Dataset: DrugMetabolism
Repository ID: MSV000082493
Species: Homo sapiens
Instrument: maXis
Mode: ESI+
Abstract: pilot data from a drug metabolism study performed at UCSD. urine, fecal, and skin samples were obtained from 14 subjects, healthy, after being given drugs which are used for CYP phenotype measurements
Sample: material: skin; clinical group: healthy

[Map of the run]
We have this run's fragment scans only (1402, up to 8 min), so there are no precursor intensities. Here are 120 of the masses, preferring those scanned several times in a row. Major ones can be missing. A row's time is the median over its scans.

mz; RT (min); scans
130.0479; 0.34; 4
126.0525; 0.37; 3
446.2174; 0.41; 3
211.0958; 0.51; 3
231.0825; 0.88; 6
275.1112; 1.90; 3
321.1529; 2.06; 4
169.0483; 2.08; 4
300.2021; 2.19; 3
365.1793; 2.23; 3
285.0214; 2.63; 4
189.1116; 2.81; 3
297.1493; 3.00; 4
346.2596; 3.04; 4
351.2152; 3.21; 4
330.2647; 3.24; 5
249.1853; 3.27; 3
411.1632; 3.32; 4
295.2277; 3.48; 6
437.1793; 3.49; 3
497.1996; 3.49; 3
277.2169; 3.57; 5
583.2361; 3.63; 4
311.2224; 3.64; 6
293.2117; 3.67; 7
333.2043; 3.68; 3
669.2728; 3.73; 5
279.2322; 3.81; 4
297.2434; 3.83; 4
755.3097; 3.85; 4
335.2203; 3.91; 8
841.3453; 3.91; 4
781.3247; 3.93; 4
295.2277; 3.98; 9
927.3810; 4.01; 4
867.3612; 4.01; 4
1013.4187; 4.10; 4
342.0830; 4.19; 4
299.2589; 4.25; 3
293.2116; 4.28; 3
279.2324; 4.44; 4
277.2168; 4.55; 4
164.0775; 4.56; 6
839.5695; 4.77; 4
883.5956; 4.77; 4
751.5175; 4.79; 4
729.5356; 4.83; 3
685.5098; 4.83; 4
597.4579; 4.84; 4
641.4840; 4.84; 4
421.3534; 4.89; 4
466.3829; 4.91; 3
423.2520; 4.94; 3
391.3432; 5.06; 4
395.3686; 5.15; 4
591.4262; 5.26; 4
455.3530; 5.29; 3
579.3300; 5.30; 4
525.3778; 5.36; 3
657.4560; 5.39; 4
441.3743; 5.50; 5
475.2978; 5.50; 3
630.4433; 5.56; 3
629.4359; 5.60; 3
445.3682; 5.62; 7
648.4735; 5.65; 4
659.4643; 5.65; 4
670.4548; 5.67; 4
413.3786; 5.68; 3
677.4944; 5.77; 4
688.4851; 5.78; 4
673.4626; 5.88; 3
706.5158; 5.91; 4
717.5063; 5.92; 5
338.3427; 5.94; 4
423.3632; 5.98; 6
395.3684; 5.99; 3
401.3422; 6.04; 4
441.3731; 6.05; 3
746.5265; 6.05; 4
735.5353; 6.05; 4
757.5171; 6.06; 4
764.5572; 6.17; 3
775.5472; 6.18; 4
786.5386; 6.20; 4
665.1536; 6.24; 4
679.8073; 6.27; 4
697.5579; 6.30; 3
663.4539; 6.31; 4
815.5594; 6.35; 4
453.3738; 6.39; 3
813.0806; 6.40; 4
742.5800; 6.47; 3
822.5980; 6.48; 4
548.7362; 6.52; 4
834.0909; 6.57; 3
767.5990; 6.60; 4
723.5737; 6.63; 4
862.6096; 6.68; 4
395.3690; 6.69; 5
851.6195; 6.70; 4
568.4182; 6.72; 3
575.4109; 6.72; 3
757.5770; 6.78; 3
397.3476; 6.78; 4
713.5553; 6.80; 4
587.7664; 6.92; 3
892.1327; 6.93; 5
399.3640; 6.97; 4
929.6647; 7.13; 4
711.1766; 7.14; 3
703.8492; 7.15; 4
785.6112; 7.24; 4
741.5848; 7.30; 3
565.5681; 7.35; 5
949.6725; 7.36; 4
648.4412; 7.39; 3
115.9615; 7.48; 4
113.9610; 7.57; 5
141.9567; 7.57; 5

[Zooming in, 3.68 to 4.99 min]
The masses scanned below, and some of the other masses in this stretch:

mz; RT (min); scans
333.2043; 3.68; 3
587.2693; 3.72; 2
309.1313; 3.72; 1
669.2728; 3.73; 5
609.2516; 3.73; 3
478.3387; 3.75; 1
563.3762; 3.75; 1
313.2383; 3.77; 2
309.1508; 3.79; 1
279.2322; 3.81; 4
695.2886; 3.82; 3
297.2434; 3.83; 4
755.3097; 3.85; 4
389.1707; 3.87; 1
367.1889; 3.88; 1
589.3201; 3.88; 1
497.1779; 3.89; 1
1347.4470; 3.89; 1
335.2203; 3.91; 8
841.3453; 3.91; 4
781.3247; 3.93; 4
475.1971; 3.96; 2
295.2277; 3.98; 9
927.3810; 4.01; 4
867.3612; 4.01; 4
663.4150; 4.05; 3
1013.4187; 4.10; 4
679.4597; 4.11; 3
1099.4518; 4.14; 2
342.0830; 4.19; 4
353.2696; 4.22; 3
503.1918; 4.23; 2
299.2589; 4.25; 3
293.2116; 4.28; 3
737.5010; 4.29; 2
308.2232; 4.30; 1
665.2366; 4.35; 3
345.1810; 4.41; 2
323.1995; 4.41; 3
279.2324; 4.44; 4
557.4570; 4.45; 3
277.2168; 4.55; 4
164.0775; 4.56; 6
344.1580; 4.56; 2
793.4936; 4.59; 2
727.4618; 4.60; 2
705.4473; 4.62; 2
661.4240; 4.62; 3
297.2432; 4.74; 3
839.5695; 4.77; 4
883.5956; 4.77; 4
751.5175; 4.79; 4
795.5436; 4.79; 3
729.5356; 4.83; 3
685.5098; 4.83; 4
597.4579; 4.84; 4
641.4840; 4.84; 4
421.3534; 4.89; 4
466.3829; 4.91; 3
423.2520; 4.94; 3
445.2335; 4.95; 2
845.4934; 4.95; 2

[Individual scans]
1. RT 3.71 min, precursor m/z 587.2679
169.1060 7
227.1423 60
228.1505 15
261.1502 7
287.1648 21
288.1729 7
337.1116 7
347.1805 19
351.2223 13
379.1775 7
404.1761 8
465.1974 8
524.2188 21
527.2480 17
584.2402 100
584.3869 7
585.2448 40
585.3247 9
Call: Ion formula C28H43O13+; adduct and structure open. Another ion of the same compound would help confirm this.

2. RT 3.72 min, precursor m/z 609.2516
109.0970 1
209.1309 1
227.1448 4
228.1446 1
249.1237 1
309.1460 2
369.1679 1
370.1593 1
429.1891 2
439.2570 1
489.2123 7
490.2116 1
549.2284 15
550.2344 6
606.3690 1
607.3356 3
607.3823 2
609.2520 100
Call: Ion C28H42NaO13+, likely [M+Na]+ of C28H42O13; structure open. (p = 0.92).
Fragment ions: 369.1679 C20H26NaO5+; 429.1891 C22H30NaO7+; 549.2284 C26H38NaO11+ (C2H4O2 lost); 609.2520 C28H42NaO13+ (precursor)

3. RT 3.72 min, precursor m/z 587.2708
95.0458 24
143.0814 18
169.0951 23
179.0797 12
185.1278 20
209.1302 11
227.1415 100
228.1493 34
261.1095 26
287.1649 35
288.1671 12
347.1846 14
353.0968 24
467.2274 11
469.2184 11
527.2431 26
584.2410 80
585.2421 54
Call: Elutes with scan 2, and the two masses fit one molecule, C28H42O13, as [M+Na]+ there and [M+H]+ here. That would make the ion C28H43O13+.
Fragment ions: 209.1302 C16H17+; 227.1415 C16H19O+; 261.1095 C15H17O4+; 287.1649 C18H23O3+; 347.1846 C20H27O5+; 467.2274 C24H35O9+; 469.2184 C27H33O7+; 527.2431 C26H39O11+ (C2H4O2 lost)

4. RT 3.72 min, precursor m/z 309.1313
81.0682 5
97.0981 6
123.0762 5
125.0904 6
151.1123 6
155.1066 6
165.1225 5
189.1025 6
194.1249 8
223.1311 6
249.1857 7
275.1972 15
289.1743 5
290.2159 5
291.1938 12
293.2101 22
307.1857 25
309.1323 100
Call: Mass differences fit C3H2O3 to 223.1311. Formula: undetermined. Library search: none.

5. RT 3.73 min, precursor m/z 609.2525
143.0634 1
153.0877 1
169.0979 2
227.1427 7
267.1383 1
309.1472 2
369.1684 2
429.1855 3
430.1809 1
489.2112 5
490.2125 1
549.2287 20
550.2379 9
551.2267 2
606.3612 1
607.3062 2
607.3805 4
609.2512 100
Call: Ion C28H42NaO13+, likely [M+Na]+ of C28H42O13; structure open. (p = 0.91).
Fragment ions: 153.0877 C7H14NaO2+; 227.1427 C16H19O+; 267.1383 C18H19O2+; 369.1684 C20H26NaO5+; 429.1855 C22H30NaO7+; 549.2287 C26H38NaO11+ (C2H4O2 lost); 609.2512 C28H42NaO13+ (precursor)

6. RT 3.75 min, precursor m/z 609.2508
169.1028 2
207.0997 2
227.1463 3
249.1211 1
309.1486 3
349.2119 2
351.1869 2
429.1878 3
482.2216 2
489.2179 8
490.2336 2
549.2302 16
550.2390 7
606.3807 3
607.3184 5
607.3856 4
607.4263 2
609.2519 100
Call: Ion formula probably C28H42NaO13+. A better scan would help confirm this. (p = 0.68).
Fragment ions: 309.1486 C20H21O3+; 349.2119 C22H30NaO2+; 429.1878 C22H30NaO7+; 609.2519 C28H42NaO13+ (precursor)

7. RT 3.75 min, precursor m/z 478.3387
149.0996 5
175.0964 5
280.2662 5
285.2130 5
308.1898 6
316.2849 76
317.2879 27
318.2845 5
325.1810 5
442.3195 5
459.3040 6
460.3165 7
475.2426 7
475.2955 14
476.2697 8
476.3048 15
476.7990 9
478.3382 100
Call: A weak lead: HexCer 18:0;O2, C24H47NO8, [M+H]+. A better scan would help confirm this. (p = 0.53).
Fragment ions: 175.0964 C8H15O4+; 316.2849 C18H38NO3+; 325.1810 C14H29O8+; 478.3382 C24H48NO8+ (precursor)

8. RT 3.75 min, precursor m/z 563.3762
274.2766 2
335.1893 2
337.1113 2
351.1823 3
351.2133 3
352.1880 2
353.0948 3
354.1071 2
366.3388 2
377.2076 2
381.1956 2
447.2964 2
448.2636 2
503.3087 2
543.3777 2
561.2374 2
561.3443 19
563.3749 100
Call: Ion formula probably C27H56NaO10+. Another ion of the same compound would help confirm this.

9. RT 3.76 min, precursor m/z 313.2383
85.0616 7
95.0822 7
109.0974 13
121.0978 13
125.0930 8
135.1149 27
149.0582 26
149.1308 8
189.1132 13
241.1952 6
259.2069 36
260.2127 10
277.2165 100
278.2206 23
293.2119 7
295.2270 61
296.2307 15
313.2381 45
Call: Ion formula C18H33O4+; adduct and structure open. (p = 1.00).
Fragment ions: 135.1149 C10H15+; 149.0582 C9H9O2+; 149.1308 C11H17+; 189.1132 C9H17O4+; 241.1952 C18H25+; 259.2069 C18H27O+ (3 H2O lost); 277.2165 C18H29O2+ (2 H2O lost); 295.2270 C18H31O3+ (H2O lost); 313.2381 C18H33O4+ (precursor)

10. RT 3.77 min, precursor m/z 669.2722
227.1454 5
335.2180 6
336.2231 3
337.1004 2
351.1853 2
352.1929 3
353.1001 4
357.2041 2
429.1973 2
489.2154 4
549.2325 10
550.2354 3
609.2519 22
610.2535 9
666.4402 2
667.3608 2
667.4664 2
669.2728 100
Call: Mass differences fit C2H4O2 to 609.2519. Formula: undetermined. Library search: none.

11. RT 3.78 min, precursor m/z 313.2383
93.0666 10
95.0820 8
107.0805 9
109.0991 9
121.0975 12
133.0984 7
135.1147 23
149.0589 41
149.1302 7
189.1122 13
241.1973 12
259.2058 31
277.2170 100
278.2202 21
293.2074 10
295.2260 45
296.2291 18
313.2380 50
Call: Ion formula C18H33O4+; adduct and structure open. (p = 1.00).
Fragment ions: 109.0991 C8H13+; 135.1147 C10H15+; 149.0589 C9H9O2+; 149.1302 C11H17+; 189.1122 C9H17O4+; 259.2058 C18H27O+ (3 H2O lost); 277.2170 C18H29O2+ (2 H2O lost); 295.2260 C18H31O3+ (H2O lost); 313.2380 C18H33O4+ (precursor)

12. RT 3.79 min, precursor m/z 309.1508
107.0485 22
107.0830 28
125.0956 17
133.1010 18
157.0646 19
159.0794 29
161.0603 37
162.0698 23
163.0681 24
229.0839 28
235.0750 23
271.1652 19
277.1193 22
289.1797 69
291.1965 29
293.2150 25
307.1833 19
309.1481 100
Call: Ion formula C20H21O3+; adduct and structure open. A better scan would help confirm this.

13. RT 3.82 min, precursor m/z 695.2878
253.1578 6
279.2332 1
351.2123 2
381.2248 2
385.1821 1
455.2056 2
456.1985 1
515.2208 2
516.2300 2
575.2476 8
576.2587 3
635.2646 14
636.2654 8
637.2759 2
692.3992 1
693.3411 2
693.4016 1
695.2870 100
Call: Ion formula probably C32H48NaO15+. A better scan would help confirm this. (p = 0.81).
Fragment ions: 279.2332 C18H31O2+; 515.2208 C26H36NaO9+; 635.2646 C30H44NaO13+ (C2H4O2 lost); 695.2870 C32H48NaO15+ (precursor)

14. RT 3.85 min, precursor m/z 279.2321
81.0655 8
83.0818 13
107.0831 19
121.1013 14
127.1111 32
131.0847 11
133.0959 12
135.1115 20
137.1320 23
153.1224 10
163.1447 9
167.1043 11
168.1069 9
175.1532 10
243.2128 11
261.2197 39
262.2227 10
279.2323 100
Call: Ion formula C18H31O2+; adduct and structure open.

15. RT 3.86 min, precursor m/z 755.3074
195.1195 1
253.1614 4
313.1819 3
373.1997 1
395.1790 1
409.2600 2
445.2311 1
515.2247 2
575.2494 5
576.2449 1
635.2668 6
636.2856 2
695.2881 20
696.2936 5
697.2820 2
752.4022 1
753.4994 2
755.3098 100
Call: Ion formula probably C34H52NaO17+. (p = 0.67).
Fragment ions: 253.1614 C11H25O6+; 313.1819 C13H29O8+; 409.2600 C23H37O6+; 755.3098 C34H52NaO17+ (precursor)

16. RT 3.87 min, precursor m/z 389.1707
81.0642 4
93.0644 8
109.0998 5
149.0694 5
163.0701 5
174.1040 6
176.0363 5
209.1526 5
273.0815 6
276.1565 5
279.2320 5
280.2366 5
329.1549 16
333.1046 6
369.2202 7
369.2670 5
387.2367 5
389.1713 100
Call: Mass differences fit C4H8 to 333.1046. Formula: undetermined. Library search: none.

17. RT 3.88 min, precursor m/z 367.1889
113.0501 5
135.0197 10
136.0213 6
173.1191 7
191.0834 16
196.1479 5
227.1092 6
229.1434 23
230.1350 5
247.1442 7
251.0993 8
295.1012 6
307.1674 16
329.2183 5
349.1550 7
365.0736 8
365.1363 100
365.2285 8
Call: Ion formula probably C16H32O7P+. A better scan would help confirm this.

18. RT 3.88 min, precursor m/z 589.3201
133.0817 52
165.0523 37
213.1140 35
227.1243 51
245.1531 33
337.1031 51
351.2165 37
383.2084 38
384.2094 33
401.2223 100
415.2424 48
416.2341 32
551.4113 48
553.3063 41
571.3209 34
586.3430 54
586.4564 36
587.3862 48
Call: Ion formula C29H49O12+; adduct and structure open. A better scan would help confirm this. Some main peaks are unassigned, so the spectrum may be mixed.

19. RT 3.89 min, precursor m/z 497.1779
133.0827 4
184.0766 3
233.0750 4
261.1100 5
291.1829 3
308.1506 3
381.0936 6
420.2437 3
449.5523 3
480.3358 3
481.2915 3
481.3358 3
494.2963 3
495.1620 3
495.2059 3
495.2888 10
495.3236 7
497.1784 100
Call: Ion formula C25H30NaO9+; adduct and structure open. A better scan would help confirm this.

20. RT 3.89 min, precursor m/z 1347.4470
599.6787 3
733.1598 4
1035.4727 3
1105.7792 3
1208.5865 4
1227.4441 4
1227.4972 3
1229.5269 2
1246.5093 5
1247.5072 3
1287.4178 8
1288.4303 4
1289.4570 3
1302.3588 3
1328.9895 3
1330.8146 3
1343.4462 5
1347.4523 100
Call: Mass differences fit C2H4O2 to 1287.4178. Formula: undetermined. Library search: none.

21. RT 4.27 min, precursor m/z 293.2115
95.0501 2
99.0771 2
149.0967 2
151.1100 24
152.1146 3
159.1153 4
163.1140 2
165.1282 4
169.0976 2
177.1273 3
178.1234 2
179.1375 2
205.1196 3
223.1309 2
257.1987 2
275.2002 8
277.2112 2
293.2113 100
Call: Ion formula C18H29O3+; adduct and structure open. (p = 0.92).
Chance of each structure for C18H28O3 [M+H]+: 12,13(S)-EOTrE, CCC=CCC1OC1=CC=CCCCCCCCC(=O)O 8%; Mueggelone, CCC=CCC1OC1C=CC1CCCCCCCC(=O)O1 6%; not listed 86%
Fragment ions: 95.0501 C6H7O+; 149.0967 C10H13O+; 151.1100 C10H15O+; 159.1153 C12H15+; 165.1282 C11H17O+; 177.1273 C12H17O+; 205.1196 C13H17O2+ (C5H12O lost); 223.1309 C13H19O3+ (C5H10 lost); 275.2002 C18H27O2+ (H2O lost); 293.2113 C18H29O3+ (precursor)

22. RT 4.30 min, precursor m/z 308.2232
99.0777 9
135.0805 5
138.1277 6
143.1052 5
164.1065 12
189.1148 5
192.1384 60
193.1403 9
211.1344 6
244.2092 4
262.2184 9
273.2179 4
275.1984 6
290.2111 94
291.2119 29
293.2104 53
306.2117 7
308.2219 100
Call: Ion formula C18H30NO3+; adduct and structure open. (p = 0.98).
Fragment ions: 135.0805 C9H11O+; 138.1277 C9H16N+; 143.1052 C8H15O2+; 164.1065 C10H14NO+; 192.1384 C12H18NO+; 290.2111 C18H28NO2+ (H2O lost); 308.2219 C18H30NO3+ (precursor)

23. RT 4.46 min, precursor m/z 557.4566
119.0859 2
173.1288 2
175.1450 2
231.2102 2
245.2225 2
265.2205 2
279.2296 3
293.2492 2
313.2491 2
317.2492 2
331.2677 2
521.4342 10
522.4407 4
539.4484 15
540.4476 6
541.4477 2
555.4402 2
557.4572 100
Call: Ion formula C36H61O4+; adduct and structure open. (p = 0.98). Likely class: Fatty Acyls.
Fragment ions: 119.0859 C9H11+; 231.2102 C17H27+; 279.2296 C18H31O2+; 293.2492 C19H33O2+; 313.2491 C22H33O+; 317.2492 C21H33O2+; 521.4342 C36H57O2+ (2 H2O lost); 539.4484 C36H59O3+ (H2O lost); 557.4572 C36H61O4+ (precursor)

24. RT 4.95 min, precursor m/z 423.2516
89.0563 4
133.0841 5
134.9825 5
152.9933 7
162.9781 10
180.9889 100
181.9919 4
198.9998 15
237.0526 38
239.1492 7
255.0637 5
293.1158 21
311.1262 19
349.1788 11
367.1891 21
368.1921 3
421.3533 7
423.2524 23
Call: [M+H]+ of C20H39O7P, probably dibutyl 2-dibutoxyphosphorylbutanedioate, CCCCOC(=O)CC(C(=O)OCCCC)P(=O)(OCCCC)OCCCC. (p = 0.76).
Chance of each structure for C20H39O7P [M+H]+: dibutyl 2-dibutoxyphosphorylbutanedioate, CCCCOC(=O)CC(C(=O)OCCCC)P(=O)(OCCCC)OCCCC 76%; not listed 24%
Fragment ions: 133.0841 C6H13O3+; 134.9825 C3H4O4P+; 152.9933 C3H6O5P+; 162.9781 C4H4O5P+; 180.9889 C4H6O6P+; 237.0526 C8H14O6P+; 255.0637 C8H16O7P+; 293.1158 C12H22O6P+; 311.1262 C12H24O7P+; 349.1788 C16H30O6P+ (C4H10O lost); 367.1891 C16H32O7P+ (C4H8 lost); 423.2524 C20H40O7P+ (precursor)

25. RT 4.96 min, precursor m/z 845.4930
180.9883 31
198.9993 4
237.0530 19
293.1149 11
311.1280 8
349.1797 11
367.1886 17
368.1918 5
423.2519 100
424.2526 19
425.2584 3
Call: Comes out with scan 24, and the two masses fit one molecule, C20H39O7P, as [M+H]+ there and [2M+H]+ here. So this ion is probably C40H79O14P2+.
Fragment ions: 180.9883 C4H6O6P+

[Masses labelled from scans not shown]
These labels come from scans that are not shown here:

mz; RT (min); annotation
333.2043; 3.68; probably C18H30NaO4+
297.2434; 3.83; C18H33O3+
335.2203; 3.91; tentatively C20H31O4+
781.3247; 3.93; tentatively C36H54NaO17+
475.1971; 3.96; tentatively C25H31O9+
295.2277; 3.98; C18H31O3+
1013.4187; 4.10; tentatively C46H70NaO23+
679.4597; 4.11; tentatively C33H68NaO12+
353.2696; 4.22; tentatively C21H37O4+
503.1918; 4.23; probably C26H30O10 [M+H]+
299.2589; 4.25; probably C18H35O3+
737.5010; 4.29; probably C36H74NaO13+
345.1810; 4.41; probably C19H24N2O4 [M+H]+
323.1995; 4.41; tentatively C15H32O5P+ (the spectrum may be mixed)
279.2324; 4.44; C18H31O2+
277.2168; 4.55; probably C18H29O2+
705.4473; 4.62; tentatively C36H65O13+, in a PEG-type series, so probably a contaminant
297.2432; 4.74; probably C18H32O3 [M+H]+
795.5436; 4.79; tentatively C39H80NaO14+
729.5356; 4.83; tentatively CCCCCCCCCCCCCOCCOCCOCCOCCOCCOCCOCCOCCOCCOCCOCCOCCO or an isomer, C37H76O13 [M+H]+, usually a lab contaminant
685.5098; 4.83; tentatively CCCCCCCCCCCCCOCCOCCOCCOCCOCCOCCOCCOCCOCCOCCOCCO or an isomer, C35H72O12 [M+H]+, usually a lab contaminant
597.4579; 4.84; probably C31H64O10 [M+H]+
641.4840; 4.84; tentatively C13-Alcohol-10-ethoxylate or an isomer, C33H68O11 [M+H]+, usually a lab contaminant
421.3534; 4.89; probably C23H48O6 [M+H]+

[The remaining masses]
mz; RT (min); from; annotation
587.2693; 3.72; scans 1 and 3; probably C28H42O13 [M+H]+
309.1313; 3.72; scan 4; unknown
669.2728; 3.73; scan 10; unknown
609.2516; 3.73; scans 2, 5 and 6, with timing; probably [M+Na]+ of the molecule that gives 587.2693 (C28H42O13)
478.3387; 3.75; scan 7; tentatively HexCer 18:0;O2, C24H47NO8 [M+H]+
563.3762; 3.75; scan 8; tentatively C27H56NaO10+
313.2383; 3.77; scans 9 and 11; C18H33O4+
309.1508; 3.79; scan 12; probably C20H21O3+
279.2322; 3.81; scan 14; probably C18H31O2+
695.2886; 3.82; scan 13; tentatively C32H48NaO15+
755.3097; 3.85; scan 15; tentatively C34H52NaO17+
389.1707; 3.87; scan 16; unknown
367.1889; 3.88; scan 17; tentatively C16H32O7P+
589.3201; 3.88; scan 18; probably C29H49O12+ (the spectrum may be mixed)
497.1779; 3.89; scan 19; probably C25H30NaO9+
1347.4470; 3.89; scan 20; unknown
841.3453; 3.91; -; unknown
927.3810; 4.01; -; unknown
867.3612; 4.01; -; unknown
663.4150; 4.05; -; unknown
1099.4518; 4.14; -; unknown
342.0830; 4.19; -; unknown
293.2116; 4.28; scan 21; C18H29O3+
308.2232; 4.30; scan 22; C18H30NO3+
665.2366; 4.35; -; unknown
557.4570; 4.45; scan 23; C36H61O4+
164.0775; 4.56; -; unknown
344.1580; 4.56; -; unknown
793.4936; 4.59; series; likely a PEG-type polymer or detergent, one of a series with steps of C2H4O
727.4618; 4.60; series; likely a PEG-type polymer or detergent, one of a series with steps of C2H4O
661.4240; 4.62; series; likely a PEG-type polymer or detergent, one of a series with steps of C2H4O
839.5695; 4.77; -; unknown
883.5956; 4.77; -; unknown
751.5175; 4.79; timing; probably [M+Na]+ of the molecule that gives 729.5356 (C37H76O13), usually a lab contaminant
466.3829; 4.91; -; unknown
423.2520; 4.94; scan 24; likely dibutyl 2-dibutoxyphosphorylbutanedioate, C20H39O7P [M+H]+, usually a lab contaminant
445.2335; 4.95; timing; probably [M+Na]+ of the molecule that gives 423.2520 (likely dibutyl 2-dibutoxyphosphorylbutanedioate), usually a lab contaminant
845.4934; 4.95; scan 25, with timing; probably [2M+H]+ of the molecule that gives 423.2520 (likely dibutyl 2-dibutoxyphosphorylbutanedioate), usually a lab contaminant

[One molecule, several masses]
- At 3.72 min, 2 masses probably come from one molecule, C28H42O13: 587.2693 [M+H]+ and 609.2516 [M+Na]+.
- At 4.83 min, 2 masses probably come from one molecule, tentatively CCCCCCCCCCCCCOCCOCCOCCOCCOCCOCCOCCOCCOCCOCCOCCOCCO or an isomer (C37H76O13), usually a lab contaminant: 729.5356 [M+H]+ and 751.5175 [M+Na]+.
- At 4.94 min, 3 masses probably come from one molecule, likely dibutyl 2-dibutoxyphosphorylbutanedioate (C20H39O7P), usually a lab contaminant: 423.2520 [M+H]+, 445.2335 [M+Na]+ and 845.4934 [2M+H]+.